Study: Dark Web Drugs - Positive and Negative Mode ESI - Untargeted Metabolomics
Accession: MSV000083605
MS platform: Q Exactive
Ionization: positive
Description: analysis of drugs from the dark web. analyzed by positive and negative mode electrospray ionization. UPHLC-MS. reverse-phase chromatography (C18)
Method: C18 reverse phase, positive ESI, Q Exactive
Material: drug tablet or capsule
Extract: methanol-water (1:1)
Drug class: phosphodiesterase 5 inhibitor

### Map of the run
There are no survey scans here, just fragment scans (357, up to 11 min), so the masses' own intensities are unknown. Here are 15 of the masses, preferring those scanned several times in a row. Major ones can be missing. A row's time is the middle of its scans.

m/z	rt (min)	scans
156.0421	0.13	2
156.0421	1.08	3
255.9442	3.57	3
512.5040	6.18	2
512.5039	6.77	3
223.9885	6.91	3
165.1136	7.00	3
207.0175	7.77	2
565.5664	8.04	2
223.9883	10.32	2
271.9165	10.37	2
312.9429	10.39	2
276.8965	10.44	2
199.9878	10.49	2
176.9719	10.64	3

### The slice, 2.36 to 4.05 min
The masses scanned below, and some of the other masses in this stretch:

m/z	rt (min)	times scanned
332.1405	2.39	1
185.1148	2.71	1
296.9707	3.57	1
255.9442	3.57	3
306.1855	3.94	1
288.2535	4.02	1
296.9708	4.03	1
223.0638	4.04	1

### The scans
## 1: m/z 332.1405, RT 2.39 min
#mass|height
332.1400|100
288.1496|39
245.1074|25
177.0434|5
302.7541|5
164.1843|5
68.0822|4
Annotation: Ion C17H19FN3O3+, likely [M+H]+ of C17H18FN3O3; structure open. Confidence 0.99. Likely class: Quinolines and derivatives.
Peak assignments: 288.1496: C16H19FN3O+ (CO2 lost) | 332.1400: C17H19FN3O3+ precursor

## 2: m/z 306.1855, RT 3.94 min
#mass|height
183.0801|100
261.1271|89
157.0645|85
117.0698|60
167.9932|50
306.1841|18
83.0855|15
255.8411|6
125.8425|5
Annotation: Composition C21H24NO+; not identified further. Confidence 1.00. Likely class: Naphthalenes.
Peak assignments: 83.0855: C6H11+ | 117.0698: C9H9+ | 157.0645: C11H9O+ | 183.0801: C13H11O+ | 261.1271: C19H17O+ (C2H7N lost) | 306.1841: C21H24NO+ precursor

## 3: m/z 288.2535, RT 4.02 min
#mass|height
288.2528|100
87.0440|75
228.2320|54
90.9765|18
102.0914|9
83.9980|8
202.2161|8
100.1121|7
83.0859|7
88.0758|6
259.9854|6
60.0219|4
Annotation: Ion C16H34NO3+, likely [M+H]+ of C16H33NO3; structure open. Confidence 0.93.
Peak assignments: 83.0859: C6H11+ | 87.0440: C4H7O2+ | 88.0758: C4H10NO+ | 100.1121: C6H14N+ | 102.0914: C5H12NO+ | 202.2161: C12H28NO+ (C4H6O2 lost) | 228.2320: C14H30NO+ (C2H4O2 lost) | 288.2528: C16H34NO3+ precursor
Ranked candidates for C16H33NO3 [M+H]+: CCCCCCCCCCN(CCO)CCOC(C)=O (in silico), p=0.20 | none of these, p=0.80

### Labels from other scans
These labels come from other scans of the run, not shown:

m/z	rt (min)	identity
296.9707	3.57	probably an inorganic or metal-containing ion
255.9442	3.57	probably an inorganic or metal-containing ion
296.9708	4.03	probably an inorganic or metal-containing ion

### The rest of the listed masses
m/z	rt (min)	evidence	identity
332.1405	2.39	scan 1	probably C17H18FN3O3 [M+H]+
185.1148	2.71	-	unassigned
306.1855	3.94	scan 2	C21H24NO+
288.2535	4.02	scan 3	probably C16H33NO3 [M+H]+
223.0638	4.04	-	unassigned